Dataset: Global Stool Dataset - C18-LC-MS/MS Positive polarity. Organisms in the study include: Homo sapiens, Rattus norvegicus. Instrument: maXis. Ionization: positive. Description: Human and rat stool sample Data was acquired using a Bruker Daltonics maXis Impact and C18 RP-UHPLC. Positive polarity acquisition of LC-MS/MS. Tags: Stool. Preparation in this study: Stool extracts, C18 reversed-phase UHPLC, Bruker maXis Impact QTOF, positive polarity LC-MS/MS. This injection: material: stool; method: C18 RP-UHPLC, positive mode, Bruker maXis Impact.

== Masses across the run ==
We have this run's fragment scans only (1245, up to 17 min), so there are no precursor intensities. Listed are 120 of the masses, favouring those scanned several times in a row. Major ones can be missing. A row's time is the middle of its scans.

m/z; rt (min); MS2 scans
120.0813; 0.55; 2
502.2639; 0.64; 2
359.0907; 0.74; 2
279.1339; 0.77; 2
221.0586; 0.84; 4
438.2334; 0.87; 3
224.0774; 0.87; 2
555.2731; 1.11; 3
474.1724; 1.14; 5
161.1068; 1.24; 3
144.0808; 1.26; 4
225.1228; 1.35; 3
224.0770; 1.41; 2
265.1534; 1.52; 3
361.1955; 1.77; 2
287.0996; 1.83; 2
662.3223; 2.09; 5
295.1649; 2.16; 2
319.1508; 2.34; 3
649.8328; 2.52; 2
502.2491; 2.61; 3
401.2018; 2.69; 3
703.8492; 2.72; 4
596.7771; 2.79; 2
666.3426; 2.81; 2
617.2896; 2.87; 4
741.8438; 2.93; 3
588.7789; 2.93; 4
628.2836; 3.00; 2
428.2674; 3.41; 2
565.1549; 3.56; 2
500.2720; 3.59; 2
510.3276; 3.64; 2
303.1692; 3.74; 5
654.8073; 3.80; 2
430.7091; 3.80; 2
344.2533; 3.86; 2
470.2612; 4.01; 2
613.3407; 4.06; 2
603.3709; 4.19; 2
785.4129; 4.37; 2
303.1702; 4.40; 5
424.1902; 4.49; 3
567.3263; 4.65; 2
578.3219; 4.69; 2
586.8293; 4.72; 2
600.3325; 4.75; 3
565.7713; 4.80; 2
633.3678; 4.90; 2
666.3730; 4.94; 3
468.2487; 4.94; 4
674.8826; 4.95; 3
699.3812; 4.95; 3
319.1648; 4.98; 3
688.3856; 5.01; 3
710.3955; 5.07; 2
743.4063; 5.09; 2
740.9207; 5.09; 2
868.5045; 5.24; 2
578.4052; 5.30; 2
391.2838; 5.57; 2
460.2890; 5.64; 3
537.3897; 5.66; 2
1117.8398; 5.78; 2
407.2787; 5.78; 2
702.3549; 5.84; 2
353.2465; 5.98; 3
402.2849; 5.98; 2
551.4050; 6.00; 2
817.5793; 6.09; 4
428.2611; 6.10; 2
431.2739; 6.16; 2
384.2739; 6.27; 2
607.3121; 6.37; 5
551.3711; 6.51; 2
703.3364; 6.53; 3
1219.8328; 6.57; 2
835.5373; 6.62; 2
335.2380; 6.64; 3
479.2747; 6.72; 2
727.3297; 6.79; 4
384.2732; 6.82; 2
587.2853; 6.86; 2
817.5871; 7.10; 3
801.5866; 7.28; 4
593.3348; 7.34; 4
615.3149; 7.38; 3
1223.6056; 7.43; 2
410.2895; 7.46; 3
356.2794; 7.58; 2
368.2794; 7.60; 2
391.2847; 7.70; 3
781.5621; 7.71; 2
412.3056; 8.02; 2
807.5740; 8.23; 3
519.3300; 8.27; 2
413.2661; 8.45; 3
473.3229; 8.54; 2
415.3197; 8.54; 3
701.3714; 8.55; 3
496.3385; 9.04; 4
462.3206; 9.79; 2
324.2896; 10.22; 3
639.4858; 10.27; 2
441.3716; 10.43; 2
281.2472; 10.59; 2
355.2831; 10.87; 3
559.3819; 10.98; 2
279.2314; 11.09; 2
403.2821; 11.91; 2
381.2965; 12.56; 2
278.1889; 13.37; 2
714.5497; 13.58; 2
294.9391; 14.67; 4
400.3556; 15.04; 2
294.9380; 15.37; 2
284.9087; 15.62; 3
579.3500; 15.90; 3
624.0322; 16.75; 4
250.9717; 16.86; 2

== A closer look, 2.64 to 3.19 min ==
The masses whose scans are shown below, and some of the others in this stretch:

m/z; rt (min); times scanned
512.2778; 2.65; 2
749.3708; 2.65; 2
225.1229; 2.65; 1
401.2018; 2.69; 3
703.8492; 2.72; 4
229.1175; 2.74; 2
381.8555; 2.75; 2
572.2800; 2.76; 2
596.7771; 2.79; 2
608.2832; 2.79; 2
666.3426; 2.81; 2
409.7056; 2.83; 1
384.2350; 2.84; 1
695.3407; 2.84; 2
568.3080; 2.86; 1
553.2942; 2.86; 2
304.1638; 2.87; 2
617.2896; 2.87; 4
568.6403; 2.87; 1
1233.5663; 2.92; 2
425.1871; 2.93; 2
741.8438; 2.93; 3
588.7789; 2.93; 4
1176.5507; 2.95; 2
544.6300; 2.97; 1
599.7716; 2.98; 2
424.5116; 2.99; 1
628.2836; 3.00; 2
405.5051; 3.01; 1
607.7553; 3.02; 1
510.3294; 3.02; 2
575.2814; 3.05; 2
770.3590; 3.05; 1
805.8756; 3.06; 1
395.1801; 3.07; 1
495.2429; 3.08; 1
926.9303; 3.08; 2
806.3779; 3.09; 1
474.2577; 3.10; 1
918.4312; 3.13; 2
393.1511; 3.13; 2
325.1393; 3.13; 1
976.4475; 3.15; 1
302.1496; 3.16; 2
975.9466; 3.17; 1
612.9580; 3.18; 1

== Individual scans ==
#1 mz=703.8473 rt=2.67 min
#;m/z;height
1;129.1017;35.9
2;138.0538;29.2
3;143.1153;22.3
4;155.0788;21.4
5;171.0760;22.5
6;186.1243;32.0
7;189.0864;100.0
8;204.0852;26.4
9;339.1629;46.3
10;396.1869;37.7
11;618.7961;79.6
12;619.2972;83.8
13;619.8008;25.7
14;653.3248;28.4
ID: No formula scored well. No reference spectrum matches.

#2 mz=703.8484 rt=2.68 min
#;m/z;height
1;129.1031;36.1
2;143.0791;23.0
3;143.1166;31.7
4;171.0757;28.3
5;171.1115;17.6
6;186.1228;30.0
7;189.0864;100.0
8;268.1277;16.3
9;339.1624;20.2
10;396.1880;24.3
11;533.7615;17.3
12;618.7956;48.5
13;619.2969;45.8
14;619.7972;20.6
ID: By mass alone: 171.0757 C7H11N2O3+. No formula scored well. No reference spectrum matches.

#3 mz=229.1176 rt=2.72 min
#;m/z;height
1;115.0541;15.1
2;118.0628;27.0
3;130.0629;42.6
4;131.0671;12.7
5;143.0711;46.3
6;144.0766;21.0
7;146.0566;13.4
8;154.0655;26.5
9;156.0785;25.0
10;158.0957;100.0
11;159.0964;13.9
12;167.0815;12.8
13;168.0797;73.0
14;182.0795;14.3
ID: No formula scored well. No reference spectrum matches.

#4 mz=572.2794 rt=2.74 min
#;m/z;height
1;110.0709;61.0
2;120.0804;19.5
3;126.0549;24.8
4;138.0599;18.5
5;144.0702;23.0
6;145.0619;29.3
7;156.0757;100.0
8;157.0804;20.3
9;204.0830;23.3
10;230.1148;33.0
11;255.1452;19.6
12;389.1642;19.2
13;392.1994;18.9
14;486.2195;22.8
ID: By mass alone: 156.0757 C6H10N3O2+, 120.0804 C8H10N+. Possible markers: 120.0804 (phenylalanine immonium). No formula scored well. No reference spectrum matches.

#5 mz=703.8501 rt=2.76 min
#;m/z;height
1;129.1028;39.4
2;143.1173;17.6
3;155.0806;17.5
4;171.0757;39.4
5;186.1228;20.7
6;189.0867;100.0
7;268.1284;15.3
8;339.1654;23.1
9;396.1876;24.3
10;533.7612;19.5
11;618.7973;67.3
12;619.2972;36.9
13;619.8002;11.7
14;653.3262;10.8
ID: By mass alone: 171.0757 C7H11N2O3+, 129.1028 C6H13N2O+. No formula scored well. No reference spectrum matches.

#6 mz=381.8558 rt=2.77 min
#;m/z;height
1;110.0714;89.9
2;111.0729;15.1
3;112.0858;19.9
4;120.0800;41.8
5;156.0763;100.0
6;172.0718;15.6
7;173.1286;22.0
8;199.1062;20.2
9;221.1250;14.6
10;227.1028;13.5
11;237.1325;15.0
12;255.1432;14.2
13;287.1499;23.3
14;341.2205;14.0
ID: By mass alone: 120.0800 C8H10N+. Possible markers: 120.0800 (phenylalanine immonium). No formula scored well. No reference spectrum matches.

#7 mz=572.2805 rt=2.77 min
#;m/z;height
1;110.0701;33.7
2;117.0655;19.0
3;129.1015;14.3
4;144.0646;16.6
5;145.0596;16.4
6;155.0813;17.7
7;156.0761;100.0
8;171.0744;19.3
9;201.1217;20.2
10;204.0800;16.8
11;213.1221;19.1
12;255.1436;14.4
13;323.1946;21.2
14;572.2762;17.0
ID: By mass alone: 145.0596 C5H9N2O3+, 144.0646 C6H10NO3+. No formula scored well. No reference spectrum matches.

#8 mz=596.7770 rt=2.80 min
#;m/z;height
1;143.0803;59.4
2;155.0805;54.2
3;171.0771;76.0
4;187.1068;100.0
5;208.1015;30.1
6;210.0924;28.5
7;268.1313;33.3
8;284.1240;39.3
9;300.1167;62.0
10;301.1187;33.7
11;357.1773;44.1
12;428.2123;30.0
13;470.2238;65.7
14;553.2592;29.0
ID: No formula scored well. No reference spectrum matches.

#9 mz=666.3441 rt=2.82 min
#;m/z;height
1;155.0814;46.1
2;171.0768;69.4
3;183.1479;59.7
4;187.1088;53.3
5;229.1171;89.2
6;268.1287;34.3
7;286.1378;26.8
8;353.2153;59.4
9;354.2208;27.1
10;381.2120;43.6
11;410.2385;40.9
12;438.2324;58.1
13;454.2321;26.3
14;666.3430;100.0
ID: No formula scored well. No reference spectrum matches.

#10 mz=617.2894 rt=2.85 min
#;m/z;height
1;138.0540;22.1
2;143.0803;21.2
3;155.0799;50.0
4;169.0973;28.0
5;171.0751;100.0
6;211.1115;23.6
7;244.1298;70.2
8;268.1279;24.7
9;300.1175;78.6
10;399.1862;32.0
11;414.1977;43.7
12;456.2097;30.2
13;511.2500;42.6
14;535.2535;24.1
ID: No formula scored well. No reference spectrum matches.

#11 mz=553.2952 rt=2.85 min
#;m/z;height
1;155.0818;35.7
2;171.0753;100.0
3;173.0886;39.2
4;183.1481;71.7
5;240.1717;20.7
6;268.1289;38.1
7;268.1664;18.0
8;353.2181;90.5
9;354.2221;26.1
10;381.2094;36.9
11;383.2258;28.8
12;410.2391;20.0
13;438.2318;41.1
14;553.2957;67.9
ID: C25H41N6O8+; most likely C25H40N6O8 as [M+H]+. No structure assigned. Estimated probability 0.88.
Assigned peaks: 553.2957: C25H41N6O8+ precursor; 438.2318: C20H32N5O6+ (C5H9NO2 lost); 410.2391: C19H32N5O5+ (C6H9NO3 lost); 268.1289: C12H18N3O4+; 183.1481: C10H19N2O+; 171.0753: C7H11N2O3+; 155.0818: C7H11N2O2+

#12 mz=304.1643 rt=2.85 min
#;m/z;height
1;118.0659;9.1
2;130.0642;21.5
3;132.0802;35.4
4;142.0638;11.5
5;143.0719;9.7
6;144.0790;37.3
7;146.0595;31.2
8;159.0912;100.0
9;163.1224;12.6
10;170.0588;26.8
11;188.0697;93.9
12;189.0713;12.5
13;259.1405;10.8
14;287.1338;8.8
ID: [M+H]+ of C16H21N3O3; a weak lead is Val-trp, CC(C)C(N)C(=O)NC(Cc1c[nH]c2ccccc12)C(=O)O or something close to it. Estimated probability 0.58.
Assigned peaks: 188.0697: C11H10NO2+ (C5H12N2O lost); 170.0588: C11H8NO+ (C5H14N2O2 lost); 163.1224: C10H15N2+ (C6H7NO3 lost); 159.0912: C10H11N2+ (C6H11NO3 lost); 146.0595: C9H8NO+ (C7H14N2O2 lost); 142.0638: C10H8N+ (C6H14N2O3 lost); 132.0802: C9H10N+ (C7H12N2O3 lost); 130.0642: C9H8N+ (C7H14N2O3 lost); 118.0659: C8H8N+ (C8H14N2O3 lost)

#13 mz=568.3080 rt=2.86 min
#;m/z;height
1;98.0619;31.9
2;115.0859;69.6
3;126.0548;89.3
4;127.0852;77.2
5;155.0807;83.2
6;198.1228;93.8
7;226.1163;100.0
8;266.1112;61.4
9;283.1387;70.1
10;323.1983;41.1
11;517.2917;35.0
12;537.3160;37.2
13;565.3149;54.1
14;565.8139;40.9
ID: By mass alone: 115.0859 C5H11N2O+. No formula scored well. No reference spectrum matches.

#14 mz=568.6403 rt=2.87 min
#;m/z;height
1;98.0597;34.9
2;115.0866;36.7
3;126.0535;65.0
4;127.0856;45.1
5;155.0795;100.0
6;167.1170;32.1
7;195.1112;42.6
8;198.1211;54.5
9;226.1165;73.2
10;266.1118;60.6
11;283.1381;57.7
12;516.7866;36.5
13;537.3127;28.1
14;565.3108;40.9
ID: By mass alone: 115.0866 C5H11N2O+. No formula scored well. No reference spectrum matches.

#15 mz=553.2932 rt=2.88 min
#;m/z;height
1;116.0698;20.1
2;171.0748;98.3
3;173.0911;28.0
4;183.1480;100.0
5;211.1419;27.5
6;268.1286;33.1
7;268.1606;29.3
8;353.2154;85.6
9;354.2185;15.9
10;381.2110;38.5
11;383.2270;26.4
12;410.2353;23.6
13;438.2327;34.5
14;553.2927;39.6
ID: C25H41N6O8+; most likely C25H40N6O8 as [M+H]+. No structure assigned. Estimated probability 0.89.
Assigned peaks: 553.2927: C25H41N6O8+ precursor; 438.2327: C20H32N5O6+ (C5H9NO2 lost); 383.2270: C18H31N4O5+ (C7H10N2O3 lost); 268.1606: C8H22N5O5+; 268.1286: C12H18N3O4+; 211.1419: C9H17N5O+•; 183.1480: C10H19N2O+; 173.0911: C7H13N2O3+; 116.0698: C5H10NO2+

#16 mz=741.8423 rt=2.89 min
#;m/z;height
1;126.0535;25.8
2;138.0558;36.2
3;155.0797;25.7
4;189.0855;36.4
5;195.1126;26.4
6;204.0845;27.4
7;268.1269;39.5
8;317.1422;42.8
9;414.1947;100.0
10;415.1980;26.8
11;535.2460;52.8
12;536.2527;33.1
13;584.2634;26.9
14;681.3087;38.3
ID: No formula scored well. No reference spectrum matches.

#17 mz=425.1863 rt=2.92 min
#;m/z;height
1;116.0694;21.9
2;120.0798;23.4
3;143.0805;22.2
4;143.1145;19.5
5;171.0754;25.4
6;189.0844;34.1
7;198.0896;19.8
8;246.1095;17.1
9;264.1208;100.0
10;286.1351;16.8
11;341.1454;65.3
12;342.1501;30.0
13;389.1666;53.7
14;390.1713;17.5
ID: Neutral losses: 2 H2O to 389.1666. By mass alone: 171.0754 C7H11N2O3+, 143.0805 C6H11N2O2+, 116.0694 C5H10NO2+. No formula scored well. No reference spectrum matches.

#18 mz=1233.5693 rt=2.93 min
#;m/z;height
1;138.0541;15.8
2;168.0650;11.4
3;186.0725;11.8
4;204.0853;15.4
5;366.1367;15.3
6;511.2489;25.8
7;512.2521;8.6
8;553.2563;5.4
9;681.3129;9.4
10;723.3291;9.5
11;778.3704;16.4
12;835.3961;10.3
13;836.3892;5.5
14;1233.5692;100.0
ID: No formula scored well. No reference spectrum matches.

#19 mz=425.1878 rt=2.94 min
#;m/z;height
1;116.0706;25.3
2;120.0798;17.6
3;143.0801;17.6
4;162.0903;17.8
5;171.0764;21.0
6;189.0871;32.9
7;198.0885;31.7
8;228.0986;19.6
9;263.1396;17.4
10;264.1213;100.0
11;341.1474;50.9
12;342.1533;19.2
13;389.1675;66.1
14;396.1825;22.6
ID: Ion formula probably C20H29N2O8+. Estimated probability 0.68.
Assigned peaks: 389.1675: C20H25N2O6+ (2 H2O lost); 341.1474: C19H21N2O4+; 264.1213: C14H18NO4+ (C6H11NO4 lost); 263.1396: C14H19N2O3+ (C6H10O5 lost); 228.0986: C11H16O5+•; 198.0885: C10H14O4+•; 189.0871: C7H13N2O4+; 171.0764: C7H11N2O3+; 162.0903: C10H12NO+; 143.0801: C6H11N2O2+; 120.0798: C8H10N+; 116.0706: C5H10NO2+
Structure candidates for C20H28N2O8 [M+H]+, most likely first: O=C(CNC(Cc1ccccc1)C(=O)N1CCCC1C(=O)O)C(O)C(O)C(O)CO (in silico): 0.17; something else: 0.83

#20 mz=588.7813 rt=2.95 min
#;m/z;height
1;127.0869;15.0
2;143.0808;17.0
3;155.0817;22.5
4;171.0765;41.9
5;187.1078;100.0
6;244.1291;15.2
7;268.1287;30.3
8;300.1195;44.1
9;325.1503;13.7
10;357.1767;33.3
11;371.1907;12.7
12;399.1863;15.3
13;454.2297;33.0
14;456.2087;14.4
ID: By mass alone: 143.0808 C6H11N2O2+, 127.0869 C6H11N2O+. No formula scored well. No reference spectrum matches.

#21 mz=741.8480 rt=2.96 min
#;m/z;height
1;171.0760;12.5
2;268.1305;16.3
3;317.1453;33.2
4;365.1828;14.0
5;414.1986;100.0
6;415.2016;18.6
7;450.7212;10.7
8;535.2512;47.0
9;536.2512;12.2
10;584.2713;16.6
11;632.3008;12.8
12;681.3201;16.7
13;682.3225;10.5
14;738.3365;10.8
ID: No formula scored well. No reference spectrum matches.

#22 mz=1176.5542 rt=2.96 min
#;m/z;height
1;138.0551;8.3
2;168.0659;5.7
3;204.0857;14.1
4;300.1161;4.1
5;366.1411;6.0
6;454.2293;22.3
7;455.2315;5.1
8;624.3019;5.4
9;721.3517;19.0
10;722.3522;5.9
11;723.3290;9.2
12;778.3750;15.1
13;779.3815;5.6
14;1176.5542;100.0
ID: By mass alone: 138.0551 C7H8NO2+. No formula scored well. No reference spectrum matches.

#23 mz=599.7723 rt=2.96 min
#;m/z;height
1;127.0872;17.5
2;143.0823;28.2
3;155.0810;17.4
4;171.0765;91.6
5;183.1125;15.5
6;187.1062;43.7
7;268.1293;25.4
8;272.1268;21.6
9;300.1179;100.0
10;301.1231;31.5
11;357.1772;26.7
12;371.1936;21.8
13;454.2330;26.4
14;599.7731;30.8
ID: By mass alone: 127.0872 C6H11N2O+. No formula scored well. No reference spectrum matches.

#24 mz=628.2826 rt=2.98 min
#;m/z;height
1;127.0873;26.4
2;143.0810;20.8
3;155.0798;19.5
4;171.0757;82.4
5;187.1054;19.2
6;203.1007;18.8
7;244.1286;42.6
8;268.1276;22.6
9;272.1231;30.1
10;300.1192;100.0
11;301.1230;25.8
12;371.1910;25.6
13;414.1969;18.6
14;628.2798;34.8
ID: By mass alone: 171.0757 C7H11N2O3+, 127.0873 C6H11N2O+. No formula scored well. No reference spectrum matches.

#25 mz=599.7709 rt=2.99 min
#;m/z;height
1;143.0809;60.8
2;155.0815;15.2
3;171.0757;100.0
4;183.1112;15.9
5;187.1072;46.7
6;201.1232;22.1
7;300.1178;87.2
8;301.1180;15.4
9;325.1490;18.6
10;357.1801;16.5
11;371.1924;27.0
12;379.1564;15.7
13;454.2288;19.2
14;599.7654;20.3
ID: By mass alone: 143.0809 C6H11N2O2+. No formula scored well. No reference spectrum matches.

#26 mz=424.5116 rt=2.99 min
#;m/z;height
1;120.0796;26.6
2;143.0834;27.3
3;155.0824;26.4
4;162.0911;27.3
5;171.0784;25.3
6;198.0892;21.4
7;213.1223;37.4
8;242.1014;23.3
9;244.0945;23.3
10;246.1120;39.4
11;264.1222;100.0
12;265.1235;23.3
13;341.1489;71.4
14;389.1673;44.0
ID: No formula scored well. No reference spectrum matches.

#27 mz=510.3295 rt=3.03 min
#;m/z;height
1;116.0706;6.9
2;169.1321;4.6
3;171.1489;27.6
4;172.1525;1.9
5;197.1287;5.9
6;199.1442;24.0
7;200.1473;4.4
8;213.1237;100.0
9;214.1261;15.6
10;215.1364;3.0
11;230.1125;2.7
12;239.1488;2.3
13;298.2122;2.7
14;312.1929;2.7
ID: [M+H]+ of C25H43N5O6; probably CC(C)C(N)C(=O)NC(C(=O)NC(C(=O)N1CCCC1C(=O)N1CCCC1C(=O)O)C(C)C)C(C)C or a near isomer. Estimated probability 0.77.
Assigned peaks: 213.1237: C10H17N2O3+; 199.1442: C10H19N2O2+; 197.1287: C10H17N2O2+; 171.1489: C9H19N2O+; 169.1321: C9H17N2O+; 116.0706: C5H10NO2+

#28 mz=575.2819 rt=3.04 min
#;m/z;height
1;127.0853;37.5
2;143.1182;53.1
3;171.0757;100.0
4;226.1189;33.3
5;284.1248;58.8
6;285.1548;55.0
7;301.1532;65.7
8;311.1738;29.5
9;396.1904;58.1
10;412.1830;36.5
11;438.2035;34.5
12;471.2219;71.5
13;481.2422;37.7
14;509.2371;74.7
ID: By mass alone: 143.1182 C7H15N2O+. No formula scored well. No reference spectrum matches.

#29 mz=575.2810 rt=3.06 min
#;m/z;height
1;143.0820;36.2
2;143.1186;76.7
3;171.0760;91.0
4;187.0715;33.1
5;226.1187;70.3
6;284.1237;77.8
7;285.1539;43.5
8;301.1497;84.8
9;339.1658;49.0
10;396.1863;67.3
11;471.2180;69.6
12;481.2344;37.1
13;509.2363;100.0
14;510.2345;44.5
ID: By mass alone: 143.1186 C7H15N2O+. No formula scored well. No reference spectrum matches.

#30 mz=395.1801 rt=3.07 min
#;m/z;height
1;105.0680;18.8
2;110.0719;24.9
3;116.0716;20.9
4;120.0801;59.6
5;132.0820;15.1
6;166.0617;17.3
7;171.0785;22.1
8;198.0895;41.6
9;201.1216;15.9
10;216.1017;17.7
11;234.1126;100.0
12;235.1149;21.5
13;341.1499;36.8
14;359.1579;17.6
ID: C19H27N2O7+; most likely C19H26N2O7 as [M+H]+. No structure assigned. Estimated probability 0.90.
Assigned peaks: 359.1579: C19H23N2O5+ (2 H2O lost); 341.1499: C19H21N2O4+ (3 H2O lost); 234.1126: C13H16NO3+ (C6H11NO4 lost); 216.1017: C13H14NO2+ (C6H13NO5 lost); 201.1216: C9H17N2O3+ (C10H10O4 lost); 198.0895: C13H12NO+ (C6H15NO6 lost); 166.0617: C9H10O3+•; 120.0801: C8H10N+

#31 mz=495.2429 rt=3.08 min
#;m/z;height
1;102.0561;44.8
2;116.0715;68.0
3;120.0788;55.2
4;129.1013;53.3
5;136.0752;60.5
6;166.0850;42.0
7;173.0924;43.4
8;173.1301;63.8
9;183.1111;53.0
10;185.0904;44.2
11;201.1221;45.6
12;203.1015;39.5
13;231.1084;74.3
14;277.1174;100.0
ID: C23H35N4O8+; most likely C23H34N4O8 as [M+H]+. No structure assigned. This scan alone may not settle the call. Estimated probability 0.86.
Assigned peaks: 277.1174: C14H17N2O4+; 231.1084: C8H15N4O4+; 203.1015: C8H15N2O4+; 201.1221: C9H17N2O3+; 185.0904: C8H13N2O3+; 183.1111: C9H15N2O2+; 173.0924: C7H13N2O3+; 166.0850: C9H12NO2+; 136.0752: C8H10NO+; 129.1013: C6H13N2O+
Structure candidates for C23H34N4O8 [M+H]+, most likely first: CC(C)C(N)C(=O)NC(C(=O)NC(CCC(=O)O)C(=O)NC(Cc1ccccc1)C(=O)O)C(C)O (in silico): 0.14; something else: 0.86

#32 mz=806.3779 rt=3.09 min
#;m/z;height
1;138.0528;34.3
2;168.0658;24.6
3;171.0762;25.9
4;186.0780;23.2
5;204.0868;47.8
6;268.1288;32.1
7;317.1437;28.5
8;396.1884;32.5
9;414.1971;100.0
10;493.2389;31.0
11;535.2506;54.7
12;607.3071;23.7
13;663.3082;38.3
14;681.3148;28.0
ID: C38H56N5O14+; most likely C19H26N2O7 as [2M+NH4]+. No structure assigned. Another ion of the same compound would help confirm this. Estimated probability 0.71.
Assigned peaks: 268.1288: C12H18N3O4+; 171.0762: C7H11N2O3+; 168.0658: C8H10NO3+

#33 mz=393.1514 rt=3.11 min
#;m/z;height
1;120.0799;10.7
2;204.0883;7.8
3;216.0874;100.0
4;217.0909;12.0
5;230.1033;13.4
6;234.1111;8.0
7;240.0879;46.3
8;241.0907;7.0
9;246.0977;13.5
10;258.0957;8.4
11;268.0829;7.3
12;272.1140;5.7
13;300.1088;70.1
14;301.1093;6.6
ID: Tentatively COC(=O)NC(C(=O)OC)C(O)Cc1c(C)nc2n(C)c3nc[nH]c3c(=O)n12 (C16H20N6O6, [M+H]+). Estimated probability 0.64.
Assigned peaks: 300.1088: C14H14N5O3+ (C2H7NO3 lost); 268.0829: C13H10N5O2+; 258.0957: C11H16NO6+ (C5H5N5 lost); 240.0879: C12H10N5O+ (C4H11NO5 lost); 234.1111: C13H16NO3+ (C3H5N5O3 lost); 204.0883: C9H10N5O+ (C7H11NO5 lost); 120.0799: C8H10N+
Structure candidates for C16H20N6O6 [M+H]+, most likely first: COC(=O)NC(C(=O)OC)C(O)Cc1c(C)nc2n(C)c3nc[nH]c3c(=O)n12: 0.64; COC(=O)NC(CC(O)c1c(C)nc2n(C)c3nc[nH]c3c(=O)n12)C(=O)OC (in silico): 0.03; something else: 0.33

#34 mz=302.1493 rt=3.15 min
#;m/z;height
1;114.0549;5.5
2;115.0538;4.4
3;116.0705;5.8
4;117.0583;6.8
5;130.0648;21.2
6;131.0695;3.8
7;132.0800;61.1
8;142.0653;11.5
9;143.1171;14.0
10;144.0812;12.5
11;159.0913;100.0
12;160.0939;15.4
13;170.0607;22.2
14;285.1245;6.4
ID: The ion is C16H20N3O3+. Estimated probability 1.00.
Assigned peaks: 285.1245: C16H17N2O3+ (NH3 lost); 170.0607: C11H8NO+ (C5H12N2O2 lost); 159.0913: C10H11N2+ (C6H9NO3 lost); 144.0812: C10H10N+ (C6H10N2O3 lost); 143.1171: C7H15N2O+ (C9H5NO2 lost); 142.0653: C10H8N+ (C6H12N2O3 lost); 132.0800: C9H10N+ (C7H10N2O3 lost); 130.0648: C9H8N+ (C7H12N2O3 lost); 116.0705: C5H10NO2+ (C11H10N2O lost); 115.0538: C9H7+ (C7H13N3O3 lost); 114.0549: C5H8NO2+ (C11H12N2O lost)

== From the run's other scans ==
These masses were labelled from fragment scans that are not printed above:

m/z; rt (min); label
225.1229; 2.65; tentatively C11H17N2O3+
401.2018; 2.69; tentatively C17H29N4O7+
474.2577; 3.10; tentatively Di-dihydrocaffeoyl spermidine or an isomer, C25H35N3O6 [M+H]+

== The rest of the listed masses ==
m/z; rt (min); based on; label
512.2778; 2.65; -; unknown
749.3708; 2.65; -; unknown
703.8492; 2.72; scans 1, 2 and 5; unknown
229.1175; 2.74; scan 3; unknown
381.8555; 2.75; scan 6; unknown
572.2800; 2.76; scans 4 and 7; unknown
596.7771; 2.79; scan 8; unknown
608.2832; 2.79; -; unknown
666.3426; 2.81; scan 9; unknown
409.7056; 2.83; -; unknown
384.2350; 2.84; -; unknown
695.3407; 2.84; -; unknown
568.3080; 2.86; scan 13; unknown
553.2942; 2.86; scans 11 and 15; probably C25H40N6O8 [M+H]+
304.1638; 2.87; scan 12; tentatively Val-trp or an isomer, C16H21N3O3 [M+H]+
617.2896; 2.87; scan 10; unknown
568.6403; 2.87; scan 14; unknown
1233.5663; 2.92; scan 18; unknown
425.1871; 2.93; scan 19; tentatively C20H29N2O8+
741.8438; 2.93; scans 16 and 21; unknown
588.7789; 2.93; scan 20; unknown
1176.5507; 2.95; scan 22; unknown
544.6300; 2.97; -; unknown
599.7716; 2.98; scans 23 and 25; unknown
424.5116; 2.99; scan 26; unknown
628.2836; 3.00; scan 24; unknown
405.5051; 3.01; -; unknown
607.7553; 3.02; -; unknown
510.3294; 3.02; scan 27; likely CC(C)C(N)C(=O)NC(C(=O)NC(C(=O)N1CCCC1C(=O)N1CCCC1C(=O)O)C(C)C)C(C)C or an isomer, C25H43N5O6 [M+H]+
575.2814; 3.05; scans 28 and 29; unknown
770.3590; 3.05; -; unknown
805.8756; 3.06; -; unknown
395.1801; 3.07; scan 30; probably C19H26N2O7 [M+H]+
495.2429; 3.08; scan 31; probably C23H34N4O8 [M+H]+
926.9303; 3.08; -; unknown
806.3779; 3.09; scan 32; probably C19H26N2O7 [2M+NH4]+
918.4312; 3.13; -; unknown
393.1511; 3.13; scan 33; tentatively COC(=O)NC(C(=O)OC)C(O)Cc1c(C)nc2n(C)c3nc[nH]c3c(=O)n12, C16H20N6O6 [M+H]+
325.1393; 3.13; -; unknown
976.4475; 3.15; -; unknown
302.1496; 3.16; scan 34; C16H20N3O3+
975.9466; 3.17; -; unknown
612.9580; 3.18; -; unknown